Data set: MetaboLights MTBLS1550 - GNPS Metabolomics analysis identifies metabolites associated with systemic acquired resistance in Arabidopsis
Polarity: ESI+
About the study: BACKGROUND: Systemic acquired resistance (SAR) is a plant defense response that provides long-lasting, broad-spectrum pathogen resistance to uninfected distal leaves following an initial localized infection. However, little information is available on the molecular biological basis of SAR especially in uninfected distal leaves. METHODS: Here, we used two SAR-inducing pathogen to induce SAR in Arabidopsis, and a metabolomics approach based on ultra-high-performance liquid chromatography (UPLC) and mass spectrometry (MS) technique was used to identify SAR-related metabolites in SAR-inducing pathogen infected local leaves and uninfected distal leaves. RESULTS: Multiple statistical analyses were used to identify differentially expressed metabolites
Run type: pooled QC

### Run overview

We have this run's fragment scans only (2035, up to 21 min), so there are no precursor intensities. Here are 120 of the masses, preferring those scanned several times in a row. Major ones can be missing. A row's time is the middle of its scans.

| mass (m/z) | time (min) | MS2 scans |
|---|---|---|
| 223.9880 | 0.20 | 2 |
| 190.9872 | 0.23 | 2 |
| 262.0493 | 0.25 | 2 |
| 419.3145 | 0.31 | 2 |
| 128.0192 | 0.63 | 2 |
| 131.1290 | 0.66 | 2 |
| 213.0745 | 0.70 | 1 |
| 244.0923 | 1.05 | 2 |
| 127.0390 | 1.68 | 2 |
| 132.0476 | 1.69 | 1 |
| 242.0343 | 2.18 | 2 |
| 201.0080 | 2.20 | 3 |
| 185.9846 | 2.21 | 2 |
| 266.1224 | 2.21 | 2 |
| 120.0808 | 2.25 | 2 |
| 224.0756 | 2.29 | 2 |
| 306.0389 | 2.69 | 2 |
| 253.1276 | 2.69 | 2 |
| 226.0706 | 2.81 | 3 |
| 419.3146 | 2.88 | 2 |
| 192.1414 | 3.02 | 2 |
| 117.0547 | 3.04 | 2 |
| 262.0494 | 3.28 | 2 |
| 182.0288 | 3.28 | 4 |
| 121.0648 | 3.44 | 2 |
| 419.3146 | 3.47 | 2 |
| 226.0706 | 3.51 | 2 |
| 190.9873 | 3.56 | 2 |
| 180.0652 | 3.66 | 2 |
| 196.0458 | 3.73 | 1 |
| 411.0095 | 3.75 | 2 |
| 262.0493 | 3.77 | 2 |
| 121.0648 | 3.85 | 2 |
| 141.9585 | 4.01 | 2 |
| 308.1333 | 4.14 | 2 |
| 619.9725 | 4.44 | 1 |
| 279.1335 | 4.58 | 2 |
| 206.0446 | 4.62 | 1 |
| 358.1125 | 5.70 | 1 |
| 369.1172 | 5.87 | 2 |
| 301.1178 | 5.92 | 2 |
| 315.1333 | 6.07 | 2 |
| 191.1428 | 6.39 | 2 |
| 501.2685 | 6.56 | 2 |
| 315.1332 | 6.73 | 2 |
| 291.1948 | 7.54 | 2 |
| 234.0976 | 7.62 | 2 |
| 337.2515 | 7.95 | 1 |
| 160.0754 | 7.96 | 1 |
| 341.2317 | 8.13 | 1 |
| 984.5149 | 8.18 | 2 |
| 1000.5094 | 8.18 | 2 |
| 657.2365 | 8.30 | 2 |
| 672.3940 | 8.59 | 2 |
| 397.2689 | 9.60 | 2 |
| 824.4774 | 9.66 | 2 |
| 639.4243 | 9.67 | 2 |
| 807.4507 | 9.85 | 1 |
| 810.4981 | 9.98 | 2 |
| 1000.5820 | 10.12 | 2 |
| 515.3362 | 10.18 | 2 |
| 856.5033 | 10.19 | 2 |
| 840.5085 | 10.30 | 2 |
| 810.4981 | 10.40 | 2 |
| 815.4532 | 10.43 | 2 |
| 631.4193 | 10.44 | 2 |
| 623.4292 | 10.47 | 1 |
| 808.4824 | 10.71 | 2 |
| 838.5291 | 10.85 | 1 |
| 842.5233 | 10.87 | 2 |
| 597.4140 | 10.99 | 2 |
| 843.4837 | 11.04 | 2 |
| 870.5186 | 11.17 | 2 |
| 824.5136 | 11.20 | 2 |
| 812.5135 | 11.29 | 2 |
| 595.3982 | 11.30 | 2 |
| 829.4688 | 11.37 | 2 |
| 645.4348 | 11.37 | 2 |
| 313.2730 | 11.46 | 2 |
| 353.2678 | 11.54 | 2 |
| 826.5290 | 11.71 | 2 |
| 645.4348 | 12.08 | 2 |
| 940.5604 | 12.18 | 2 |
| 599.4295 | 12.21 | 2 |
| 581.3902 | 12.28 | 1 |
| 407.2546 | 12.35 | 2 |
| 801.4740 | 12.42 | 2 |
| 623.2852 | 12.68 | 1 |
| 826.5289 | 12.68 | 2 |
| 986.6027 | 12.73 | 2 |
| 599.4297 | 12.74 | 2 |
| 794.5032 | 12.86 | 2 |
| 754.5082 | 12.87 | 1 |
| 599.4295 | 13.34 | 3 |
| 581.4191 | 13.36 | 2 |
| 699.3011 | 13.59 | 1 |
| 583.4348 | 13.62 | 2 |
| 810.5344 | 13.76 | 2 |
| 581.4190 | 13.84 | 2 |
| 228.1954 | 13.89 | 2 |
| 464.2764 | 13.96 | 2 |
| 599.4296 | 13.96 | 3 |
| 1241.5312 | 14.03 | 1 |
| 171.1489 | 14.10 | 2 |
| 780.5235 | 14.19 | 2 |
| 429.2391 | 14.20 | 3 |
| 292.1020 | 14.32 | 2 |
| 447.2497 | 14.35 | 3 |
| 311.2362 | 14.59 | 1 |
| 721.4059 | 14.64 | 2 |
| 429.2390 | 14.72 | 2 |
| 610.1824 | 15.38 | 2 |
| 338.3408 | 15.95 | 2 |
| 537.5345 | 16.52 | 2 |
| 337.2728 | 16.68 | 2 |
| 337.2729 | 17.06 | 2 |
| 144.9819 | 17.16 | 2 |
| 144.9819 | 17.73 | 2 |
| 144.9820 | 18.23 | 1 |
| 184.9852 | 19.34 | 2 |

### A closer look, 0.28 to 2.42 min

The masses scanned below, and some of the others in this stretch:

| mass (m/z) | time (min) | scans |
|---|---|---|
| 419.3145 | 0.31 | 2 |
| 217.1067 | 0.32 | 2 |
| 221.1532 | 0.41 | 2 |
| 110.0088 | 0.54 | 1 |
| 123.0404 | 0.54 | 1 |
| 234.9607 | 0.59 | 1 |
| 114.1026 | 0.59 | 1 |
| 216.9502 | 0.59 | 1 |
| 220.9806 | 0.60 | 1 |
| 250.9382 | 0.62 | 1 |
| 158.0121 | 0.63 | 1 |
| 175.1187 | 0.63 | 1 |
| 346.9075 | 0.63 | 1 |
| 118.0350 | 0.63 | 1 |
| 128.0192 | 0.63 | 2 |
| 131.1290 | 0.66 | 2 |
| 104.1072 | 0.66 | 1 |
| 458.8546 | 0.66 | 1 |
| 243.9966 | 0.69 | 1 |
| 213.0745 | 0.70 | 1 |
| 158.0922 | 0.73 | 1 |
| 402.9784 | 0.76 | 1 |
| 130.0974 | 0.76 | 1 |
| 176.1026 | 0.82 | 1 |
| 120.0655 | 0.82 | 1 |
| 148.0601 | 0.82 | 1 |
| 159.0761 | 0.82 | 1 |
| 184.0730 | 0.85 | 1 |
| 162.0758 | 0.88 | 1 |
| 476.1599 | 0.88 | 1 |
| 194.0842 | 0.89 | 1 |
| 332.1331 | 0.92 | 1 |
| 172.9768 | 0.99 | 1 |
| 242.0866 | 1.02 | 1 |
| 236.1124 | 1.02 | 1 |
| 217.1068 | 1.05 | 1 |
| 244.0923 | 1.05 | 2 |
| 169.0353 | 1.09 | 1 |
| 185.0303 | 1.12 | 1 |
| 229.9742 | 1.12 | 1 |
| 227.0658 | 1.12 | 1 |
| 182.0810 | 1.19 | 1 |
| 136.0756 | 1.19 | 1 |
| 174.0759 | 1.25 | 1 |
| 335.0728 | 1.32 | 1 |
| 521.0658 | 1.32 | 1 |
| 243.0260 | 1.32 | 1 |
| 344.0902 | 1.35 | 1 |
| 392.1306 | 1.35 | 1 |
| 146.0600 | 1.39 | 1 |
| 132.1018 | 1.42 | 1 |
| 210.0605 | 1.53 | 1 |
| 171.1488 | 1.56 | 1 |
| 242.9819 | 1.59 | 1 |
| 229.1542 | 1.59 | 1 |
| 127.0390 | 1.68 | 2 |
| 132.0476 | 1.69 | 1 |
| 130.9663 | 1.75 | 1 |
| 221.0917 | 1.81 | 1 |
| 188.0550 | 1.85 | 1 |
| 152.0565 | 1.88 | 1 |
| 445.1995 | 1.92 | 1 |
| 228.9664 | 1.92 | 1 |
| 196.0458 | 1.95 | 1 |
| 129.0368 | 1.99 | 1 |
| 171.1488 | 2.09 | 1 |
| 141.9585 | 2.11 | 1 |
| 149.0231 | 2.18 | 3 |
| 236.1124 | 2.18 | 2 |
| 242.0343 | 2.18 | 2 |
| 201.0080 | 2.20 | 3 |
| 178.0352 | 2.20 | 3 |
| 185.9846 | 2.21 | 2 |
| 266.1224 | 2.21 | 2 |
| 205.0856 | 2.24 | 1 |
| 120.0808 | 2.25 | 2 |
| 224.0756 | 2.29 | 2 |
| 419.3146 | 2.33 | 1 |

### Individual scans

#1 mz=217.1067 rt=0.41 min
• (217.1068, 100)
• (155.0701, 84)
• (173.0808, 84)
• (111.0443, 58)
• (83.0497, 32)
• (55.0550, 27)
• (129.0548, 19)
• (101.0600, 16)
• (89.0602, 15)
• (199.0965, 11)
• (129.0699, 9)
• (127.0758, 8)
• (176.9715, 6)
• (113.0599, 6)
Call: Assigned ions: 173.0808 C8H13O4+, 155.0701 C8H11O3+, 129.0548 C6H9O3+, 111.0443 C6H7O2+, 83.0497 C5H7O+, 55.0550 C4H7+. Composition C10H17O5+; not identified further.

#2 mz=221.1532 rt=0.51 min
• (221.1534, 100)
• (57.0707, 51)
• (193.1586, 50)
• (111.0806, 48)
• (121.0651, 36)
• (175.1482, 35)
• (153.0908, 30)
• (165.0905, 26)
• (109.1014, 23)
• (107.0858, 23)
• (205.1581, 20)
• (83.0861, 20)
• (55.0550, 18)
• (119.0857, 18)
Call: Composition C14H21O2+; not identified further.

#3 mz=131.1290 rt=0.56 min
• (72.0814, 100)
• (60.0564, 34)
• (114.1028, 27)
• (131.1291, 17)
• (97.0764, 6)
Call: Putatively Agmatine (C5H14N4, [M+H]+): N=C(N)NCCCCN. Belongs to Organic nitrogen compounds / Organonitrogen compounds.

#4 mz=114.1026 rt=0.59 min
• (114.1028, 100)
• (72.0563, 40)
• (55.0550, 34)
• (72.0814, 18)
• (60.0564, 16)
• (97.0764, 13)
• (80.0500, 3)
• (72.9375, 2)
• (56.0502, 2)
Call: Elutes with scan 3, and together they fit one molecule, C5H14N4, as [M+H]+ there and [M+H-NH3]+ here. The ion is then C5H12N3+.
Possible structures for C5H11N3 [M+H]+ (probability):
2-but-3-enylguanidine, C=CCCN=C(N)N: 0.05
pyrrolidine-1-carboximidamide, N=C(N)N1CCCC1: 0.05
4,5,6,7-tetrahydro-1H-1,3-diazepin-2-amine, NC1=NCCCCN1: 0.03
none of these: 0.87

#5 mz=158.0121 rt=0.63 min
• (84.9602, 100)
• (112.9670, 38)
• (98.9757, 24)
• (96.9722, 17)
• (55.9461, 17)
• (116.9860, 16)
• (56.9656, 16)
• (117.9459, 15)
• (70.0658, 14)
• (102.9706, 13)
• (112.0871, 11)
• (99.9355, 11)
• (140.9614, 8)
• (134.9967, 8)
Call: Reads as inorganic or metal-containing ion.

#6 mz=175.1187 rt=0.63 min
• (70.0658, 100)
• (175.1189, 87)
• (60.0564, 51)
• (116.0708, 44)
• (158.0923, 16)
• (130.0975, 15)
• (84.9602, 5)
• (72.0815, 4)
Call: Level 2: Arginine | C6H14N4O2 | [M+H]+ | N=C(N)NCCCC(N)C(=O)O. Class: Organic acids and derivatives > Carboxylic acids and derivatives.

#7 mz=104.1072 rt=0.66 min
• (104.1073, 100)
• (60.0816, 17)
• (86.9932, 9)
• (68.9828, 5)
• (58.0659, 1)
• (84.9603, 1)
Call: [M]+ of C5H14NO: Choline, C[N+](C)(C)CCO. Class: Organonitrogen compounds.
Possible structures for C5H14NO [M]+ (probability):
Choline, C[N+](C)(C)CCO: 0.91
none of these: 0.09

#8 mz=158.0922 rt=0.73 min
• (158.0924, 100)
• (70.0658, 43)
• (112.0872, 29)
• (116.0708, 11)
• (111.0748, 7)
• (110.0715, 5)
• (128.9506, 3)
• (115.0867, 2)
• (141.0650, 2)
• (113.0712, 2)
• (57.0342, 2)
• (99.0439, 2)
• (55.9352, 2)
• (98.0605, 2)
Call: Composition C6H12N3O2+; not identified further. Class: Carboxylic acids and derivatives.

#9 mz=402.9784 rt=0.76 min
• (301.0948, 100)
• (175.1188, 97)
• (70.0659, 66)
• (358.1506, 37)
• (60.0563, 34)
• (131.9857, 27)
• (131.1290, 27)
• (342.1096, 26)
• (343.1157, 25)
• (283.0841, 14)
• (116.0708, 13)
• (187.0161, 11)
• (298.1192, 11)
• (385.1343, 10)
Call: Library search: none. Formula: undetermined. Fragments with one fitting formula: 131.1290 C5H15N4+, 116.0708 C5H10NO2+.

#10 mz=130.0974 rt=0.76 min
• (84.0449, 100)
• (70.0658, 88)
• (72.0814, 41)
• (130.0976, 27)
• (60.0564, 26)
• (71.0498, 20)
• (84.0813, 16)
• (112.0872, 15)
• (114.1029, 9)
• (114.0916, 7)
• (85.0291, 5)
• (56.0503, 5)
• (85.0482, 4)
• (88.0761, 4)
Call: Composition C5H12N3O+; not identified further.
Possible structures for C5H11N3O [M+H]+ (probability):
4-guanidinobutanal, N=C(N)NCCCC=O: 0.24
2-hydroxypyrrolidine-1-carboximidamide, N=C(N)N1CCCC1O: 0.04
none of these: 0.72

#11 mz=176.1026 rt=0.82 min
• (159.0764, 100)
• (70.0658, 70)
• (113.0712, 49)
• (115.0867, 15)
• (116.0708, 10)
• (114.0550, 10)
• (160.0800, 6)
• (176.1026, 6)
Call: C6H13N3O3, seen as [M+H]+. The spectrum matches Citrulline, NC(=O)NCCCC(N)C(=O)O (MSI level 2). (Organic acids and derivatives / Carboxylic acids and derivatives)

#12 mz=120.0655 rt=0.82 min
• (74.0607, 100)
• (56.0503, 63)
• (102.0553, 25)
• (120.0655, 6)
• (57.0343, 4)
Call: Likely formula C4H9NO3 ([M+H]+, ion C4H10NO3+). Class: Carboxylic acids and derivatives.
Possible structures for C4H9NO3 [M+H]+ (probability):
threonine, CC(O)C(N)C(=O)O: 0.16
none of these: 0.84

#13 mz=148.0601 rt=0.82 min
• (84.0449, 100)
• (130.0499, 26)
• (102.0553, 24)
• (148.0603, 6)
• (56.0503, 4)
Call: C5H9NO4, seen as [M+H]+. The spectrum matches glutamic acid, NC(CCC(=O)O)C(=O)O (MSI level 2). Compound class: Organic acids and derivatives > Carboxylic acids and derivatives.

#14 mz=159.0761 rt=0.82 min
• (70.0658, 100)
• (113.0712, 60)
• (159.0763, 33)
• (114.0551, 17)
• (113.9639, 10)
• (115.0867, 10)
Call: Elutes with scan 11, and together they fit one molecule, C6H13N3O3, as [M+H]+ there and [M+H-NH3]+ here. So this ion is probably C6H11N2O3+.

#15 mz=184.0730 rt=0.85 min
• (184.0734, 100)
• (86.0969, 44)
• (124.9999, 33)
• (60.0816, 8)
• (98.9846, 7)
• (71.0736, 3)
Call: Putatively Phosphocholine (C5H15NO4P, [M]+): C[N+](C)(C)CCOP(=O)(O)O. Class: Organonitrogen compounds.

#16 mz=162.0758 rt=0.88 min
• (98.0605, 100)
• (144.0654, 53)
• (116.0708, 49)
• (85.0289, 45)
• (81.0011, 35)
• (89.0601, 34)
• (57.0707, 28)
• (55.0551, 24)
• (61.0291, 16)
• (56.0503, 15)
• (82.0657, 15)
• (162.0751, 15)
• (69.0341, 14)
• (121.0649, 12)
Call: Likely formula C6H11NO4 ([M+H]+, ion C6H12NO4+).
Possible structures for C6H11NO4 [M+H]+ (probability):
Aminoadipate, NC(CCCC(=O)O)C(=O)O: 0.20
2-Amino-3-methylpentanedioic acid, CC(CC(=O)O)C(N)C(=O)O: 0.04
none of these: 0.76

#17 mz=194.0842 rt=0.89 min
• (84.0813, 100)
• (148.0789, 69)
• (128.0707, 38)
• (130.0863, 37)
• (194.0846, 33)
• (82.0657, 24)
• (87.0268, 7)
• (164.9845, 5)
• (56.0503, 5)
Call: Fragment formulas: 148.0789 C6H14NOS+, 130.0863 C6H12NO2+, 128.0707 C6H10NO2+, 84.0813 C5H10N+. Likely formula C7H15NO3S ([M+H]+, ion C7H16NO3S+).

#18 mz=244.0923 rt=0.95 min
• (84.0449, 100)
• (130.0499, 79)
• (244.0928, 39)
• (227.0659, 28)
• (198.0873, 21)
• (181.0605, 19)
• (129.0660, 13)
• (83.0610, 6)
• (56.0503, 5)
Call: [M+H]+ of C9H13N3O5, probably gamma-Glutamyl-beta-cyanoalanine, N#CCC(NC(=O)CCC(N)C(=O)O)C(=O)O. Class: Carboxylic acids and derivatives.
Possible structures for C9H13N3O5 [M+H]+ (probability):
gamma-Glutamyl-beta-cyanoalanine, N#CCC(NC(=O)CCC(N)C(=O)O)C(=O)O: 0.74
none of these: 0.26

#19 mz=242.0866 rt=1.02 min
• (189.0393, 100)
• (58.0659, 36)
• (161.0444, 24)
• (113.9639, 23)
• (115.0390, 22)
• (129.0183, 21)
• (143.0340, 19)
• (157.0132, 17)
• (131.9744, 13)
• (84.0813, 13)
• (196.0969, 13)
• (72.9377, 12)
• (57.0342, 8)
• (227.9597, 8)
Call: Composition C7H16NO8+; not identified further.

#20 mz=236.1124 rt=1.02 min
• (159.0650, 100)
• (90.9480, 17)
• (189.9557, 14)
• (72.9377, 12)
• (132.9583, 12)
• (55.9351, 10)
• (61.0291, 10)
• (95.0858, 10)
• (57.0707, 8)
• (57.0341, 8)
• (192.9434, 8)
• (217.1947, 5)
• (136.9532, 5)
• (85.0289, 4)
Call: Peaks explained: 159.0650 C7H11O4+, 61.0291 C2H5O2+. Composition C9H18NO6+; not identified further.
Possible structures for C9H14O6 [M+NH4]+ (probability):
triacetin, CC(=O)OCC(COC(C)=O)OC(C)=O: 0.36
none of these: 0.64

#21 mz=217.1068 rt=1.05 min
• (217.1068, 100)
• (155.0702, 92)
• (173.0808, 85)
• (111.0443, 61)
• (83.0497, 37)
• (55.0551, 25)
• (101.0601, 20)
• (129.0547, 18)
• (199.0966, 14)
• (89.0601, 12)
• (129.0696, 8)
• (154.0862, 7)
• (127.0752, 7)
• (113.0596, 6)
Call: Composition C10H17O5+; not identified further.

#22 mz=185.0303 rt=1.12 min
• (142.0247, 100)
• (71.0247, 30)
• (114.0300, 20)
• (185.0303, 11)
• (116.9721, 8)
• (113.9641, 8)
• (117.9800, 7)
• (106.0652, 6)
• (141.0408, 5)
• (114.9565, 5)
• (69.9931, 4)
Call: Peaks explained: 142.0247 C4H4N3O3+, 114.0300 C3H4N3O2+, 71.0247 C2H3N2O+. Likely formula C5H4N4O4 ([M+H]+, ion C5H5N4O4+).
Possible structures for C5H4N4O4 [M+H]+ (probability):
5-Hydroxyisourate, O=C1N=C(O)C2(O)NC(O)=NC2=N1: 0.36
1,3,6,8-Tetraazaspiro[4.4]nonane-2,4,7,9-tetrone, O=C1NC(=O)C2(N1)NC(=O)NC2=O: 0.22
4-hydroxy-3,9-dihydropurine-2,6,8-trione, O=C1N=C2C(=O)NC(=O)NC2(O)N1: 0.10
O=C1NC(=O)C23NC(=O)NC2(N1)O3: 0.07
8,8-dihydroxy-3H-purine-2,6-dione, O=c1[nH]c(=O)c2c([nH]1)=NC(O)(O)N=2: 0.07
none of these: 0.18

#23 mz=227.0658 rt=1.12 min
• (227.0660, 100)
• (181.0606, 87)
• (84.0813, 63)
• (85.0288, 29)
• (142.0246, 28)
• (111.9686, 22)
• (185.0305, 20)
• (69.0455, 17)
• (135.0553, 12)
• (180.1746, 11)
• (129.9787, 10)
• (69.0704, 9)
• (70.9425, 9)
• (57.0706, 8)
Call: Appears at about the same time as scan 18, and together they fit one molecule, C9H13N3O5, as [M+H]+ there and [M+H-NH3]+ here. So this ion is probably C9H11N2O5+.

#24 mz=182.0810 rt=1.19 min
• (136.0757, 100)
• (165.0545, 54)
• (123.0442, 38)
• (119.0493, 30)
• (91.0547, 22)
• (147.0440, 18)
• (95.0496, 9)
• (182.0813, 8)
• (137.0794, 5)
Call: Composition C9H12NO3+; not identified further. Class: Carboxylic acids and derivatives.

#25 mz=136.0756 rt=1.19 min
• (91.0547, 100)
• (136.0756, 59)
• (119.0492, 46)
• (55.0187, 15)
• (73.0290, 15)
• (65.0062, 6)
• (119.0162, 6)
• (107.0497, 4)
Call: Composition C8H10NO+; not identified further. May be an in-source fragment.

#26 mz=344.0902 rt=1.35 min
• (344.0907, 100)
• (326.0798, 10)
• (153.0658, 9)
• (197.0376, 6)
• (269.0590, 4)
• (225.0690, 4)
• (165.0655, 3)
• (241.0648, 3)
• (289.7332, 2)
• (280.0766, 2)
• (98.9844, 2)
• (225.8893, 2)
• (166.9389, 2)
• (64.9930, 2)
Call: Assigned ions: 269.0590 C11H13N2O4S+, 241.0648 C10H13N2O3S+, 225.0690 C10H13N2O2S+, 197.0376 C8H9N2O2S+, 165.0655 C8H9N2O2+, 153.0658 C7H9N2O2+. Best ion formula, uncertain: C13H18N3O6S+.

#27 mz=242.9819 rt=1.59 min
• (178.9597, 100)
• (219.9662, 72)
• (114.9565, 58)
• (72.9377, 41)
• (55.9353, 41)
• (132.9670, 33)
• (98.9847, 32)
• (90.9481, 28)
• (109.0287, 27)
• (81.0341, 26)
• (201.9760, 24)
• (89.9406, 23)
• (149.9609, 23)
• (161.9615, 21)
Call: Reads as inorganic or metal-containing ion.

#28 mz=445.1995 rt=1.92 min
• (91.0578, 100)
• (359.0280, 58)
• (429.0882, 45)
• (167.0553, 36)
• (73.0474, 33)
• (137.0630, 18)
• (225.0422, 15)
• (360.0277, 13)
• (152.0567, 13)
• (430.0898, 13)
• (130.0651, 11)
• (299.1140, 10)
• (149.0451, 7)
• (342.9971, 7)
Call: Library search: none. Formula: undetermined. Fragments with one fitting formula: 149.0451 C5H9O5+, 130.0651 C9H8N+.

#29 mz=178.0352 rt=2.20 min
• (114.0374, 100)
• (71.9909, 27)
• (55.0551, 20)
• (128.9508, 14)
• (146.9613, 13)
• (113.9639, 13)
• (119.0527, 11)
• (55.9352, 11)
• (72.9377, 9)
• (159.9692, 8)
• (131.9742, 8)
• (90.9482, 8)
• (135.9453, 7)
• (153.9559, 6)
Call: [M+H]+ of C6H11NOS2, probably sulforaphane, C[S+]([O-])CCCCN=C=S.
Possible structures for C6H11NOS2 [M+H]+ (probability):
sulforaphane, C[S+]([O-])CCCCN=C=S: 0.75
none of these: 0.25

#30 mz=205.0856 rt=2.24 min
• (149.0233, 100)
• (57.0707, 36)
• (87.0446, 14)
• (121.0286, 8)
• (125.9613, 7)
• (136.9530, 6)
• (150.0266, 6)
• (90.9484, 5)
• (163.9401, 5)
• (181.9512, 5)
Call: Likely Monobutyl phthalate, CCCCOC(=O)c1ccccc1C(=O)O or a close isomer (C12H14O4, [M+H-H2O]+).
Possible structures for C12H14O4 [M+H-H2O]+ (probability):
Monobutyl phthalate, CCCCOC(=O)c1ccccc1C(=O)O: 0.33
none of these: 0.67

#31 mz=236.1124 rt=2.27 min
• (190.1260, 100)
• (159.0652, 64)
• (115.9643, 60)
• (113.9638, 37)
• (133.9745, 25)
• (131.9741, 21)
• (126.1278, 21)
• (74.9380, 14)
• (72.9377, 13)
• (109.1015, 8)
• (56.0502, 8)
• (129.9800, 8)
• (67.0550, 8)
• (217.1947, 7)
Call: Composition C9H18NO6+; not identified further. A better scan would help confirm this. Some main peaks are unassigned, so the spectrum may be mixed.

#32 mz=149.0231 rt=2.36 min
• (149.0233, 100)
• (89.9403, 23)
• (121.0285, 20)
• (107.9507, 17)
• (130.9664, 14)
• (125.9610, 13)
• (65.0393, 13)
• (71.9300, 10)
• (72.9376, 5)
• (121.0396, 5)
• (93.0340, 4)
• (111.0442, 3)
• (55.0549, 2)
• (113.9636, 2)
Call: Reads as inorganic or metal-containing ion.

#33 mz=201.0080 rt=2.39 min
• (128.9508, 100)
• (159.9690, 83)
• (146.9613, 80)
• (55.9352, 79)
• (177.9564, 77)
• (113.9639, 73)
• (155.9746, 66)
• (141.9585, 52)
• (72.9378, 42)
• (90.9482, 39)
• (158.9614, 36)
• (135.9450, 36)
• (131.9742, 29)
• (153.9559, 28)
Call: Reads as inorganic or metal-containing ion.

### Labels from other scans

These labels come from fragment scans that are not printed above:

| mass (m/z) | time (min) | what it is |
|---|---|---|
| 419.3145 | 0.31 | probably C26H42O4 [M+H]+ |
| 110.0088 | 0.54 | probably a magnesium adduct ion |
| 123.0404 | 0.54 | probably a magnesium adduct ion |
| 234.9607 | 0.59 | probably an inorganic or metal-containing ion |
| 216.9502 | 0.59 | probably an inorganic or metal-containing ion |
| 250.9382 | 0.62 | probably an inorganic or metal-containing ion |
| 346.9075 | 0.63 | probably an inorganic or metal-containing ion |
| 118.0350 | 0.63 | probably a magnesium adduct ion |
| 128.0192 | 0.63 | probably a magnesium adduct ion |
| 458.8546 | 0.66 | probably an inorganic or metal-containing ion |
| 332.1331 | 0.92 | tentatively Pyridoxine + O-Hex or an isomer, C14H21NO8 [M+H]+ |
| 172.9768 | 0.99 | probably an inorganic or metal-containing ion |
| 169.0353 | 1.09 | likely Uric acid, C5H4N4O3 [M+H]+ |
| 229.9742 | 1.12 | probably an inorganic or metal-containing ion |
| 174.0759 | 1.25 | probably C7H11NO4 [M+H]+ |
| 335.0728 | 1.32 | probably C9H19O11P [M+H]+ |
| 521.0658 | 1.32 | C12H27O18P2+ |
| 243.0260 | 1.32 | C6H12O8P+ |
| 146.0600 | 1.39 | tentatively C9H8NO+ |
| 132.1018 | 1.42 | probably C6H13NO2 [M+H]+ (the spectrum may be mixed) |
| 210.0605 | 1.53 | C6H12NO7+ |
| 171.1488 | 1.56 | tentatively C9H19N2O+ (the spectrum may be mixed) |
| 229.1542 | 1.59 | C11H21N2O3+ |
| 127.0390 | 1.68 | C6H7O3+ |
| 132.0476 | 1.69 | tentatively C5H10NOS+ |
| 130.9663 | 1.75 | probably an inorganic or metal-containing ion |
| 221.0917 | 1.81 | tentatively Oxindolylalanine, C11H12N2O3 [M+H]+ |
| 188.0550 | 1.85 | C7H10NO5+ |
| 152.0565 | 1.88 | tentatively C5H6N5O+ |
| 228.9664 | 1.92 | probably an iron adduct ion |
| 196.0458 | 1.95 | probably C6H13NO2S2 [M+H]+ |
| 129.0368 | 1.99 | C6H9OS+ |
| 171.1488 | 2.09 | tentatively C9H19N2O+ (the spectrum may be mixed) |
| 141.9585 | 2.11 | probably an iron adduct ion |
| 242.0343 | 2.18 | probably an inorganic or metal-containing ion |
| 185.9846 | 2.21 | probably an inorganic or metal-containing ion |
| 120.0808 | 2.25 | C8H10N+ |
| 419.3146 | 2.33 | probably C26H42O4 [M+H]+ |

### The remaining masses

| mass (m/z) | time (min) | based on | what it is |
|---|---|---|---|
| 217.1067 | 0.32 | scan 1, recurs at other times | C10H17O5+ (perhaps background, or a peak's tail) |
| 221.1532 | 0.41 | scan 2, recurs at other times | C14H21O2+ (perhaps background, or a peak's tail) |
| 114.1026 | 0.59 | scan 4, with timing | probably [M+H-NH3]+ of the molecule that gives 131.1290 (putatively Agmatine) |
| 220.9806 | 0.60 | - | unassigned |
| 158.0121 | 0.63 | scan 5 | probably an inorganic or metal-containing ion |
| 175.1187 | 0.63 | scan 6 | putatively Arginine, C6H14N4O2 [M+H]+ |
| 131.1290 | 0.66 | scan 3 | putatively Agmatine, C5H14N4 [M+H]+ |
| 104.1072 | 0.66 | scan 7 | Choline, C5H14NO [M]+ |
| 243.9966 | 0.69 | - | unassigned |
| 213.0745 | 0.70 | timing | probably [M+K]+ of the molecule that gives 175.1187 (putatively Arginine) |
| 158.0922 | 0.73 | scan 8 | C6H12N3O2+ |
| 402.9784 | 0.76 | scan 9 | unassigned |
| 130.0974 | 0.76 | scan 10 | C5H12N3O+ |
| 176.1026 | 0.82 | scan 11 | putatively Citrulline, C6H13N3O3 [M+H]+ |
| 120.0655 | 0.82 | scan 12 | probably C4H9NO3 [M+H]+ |
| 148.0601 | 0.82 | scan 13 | putatively glutamic acid, C5H9NO4 [M+H]+ |
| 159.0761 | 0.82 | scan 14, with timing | probably [M+H-NH3]+ of the molecule that gives 176.1026 (putatively Citrulline) |
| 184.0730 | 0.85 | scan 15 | putatively Phosphocholine, C5H15NO4P [M]+ |
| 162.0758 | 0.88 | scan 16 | probably C6H11NO4 [M+H]+ |
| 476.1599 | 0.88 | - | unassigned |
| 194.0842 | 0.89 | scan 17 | probably C7H15NO3S [M+H]+ |
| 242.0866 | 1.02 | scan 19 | C7H16NO8+ |
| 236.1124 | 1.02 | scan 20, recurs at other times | C9H18NO6+ (perhaps background, or a peak's tail) |
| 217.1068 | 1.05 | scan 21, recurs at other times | C10H17O5+ (perhaps background, or a peak's tail) |
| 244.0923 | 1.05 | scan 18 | likely gamma-Glutamyl-beta-cyanoalanine, C9H13N3O5 [M+H]+ |
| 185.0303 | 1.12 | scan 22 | probably C5H4N4O4 [M+H]+ |
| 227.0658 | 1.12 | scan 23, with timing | probably [M+H-NH3]+ of the molecule that gives 244.0923 (likely gamma-Glutamyl-beta-cyanoalanine) |
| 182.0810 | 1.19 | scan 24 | C9H12NO3+ |
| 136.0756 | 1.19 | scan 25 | C8H10NO+ |
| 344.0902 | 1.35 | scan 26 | tentatively C13H18N3O6S+ |
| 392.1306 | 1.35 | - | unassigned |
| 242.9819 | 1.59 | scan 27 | probably an inorganic or metal-containing ion |
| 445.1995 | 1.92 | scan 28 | unassigned |
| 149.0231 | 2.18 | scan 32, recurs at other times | probably an inorganic or metal-containing ion (perhaps background, or a peak's tail) |
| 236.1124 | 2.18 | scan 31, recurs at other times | probably C9H18NO6+ (the spectrum may be mixed) (perhaps background, or a peak's tail) |
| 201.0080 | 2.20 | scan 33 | probably an inorganic or metal-containing ion |
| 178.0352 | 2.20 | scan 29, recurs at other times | likely sulforaphane, C6H11NOS2 [M+H]+ (perhaps background, or a peak's tail) |
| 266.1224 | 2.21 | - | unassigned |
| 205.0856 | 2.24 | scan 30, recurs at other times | likely Monobutyl phthalate or an isomer, C12H14O4 [M+H-H2O]+, usually a lab contaminant (perhaps background, or a peak's tail) |
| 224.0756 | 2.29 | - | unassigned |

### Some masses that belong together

- At 0.63 min, 2 masses probably come from one molecule, putatively Arginine (C6H14N4O2): 175.1187 [M+H]+ and 213.0745 [M+K]+.
- At 0.66 min, 2 masses probably come from one molecule, putatively Agmatine (C5H14N4): 131.1290 [M+H]+ and 114.1026 [M+H-NH3]+.
- At 0.82 min, 2 masses probably come from one molecule, putatively Citrulline (C6H13N3O3): 176.1026 [M+H]+ and 159.0761 [M+H-NH3]+.
- At 1.05 min, 2 masses probably come from one molecule, likely gamma-Glutamyl-beta-cyanoalanine (C9H13N3O5): 244.0923 [M+H]+ and 227.0658 [M+H-NH3]+.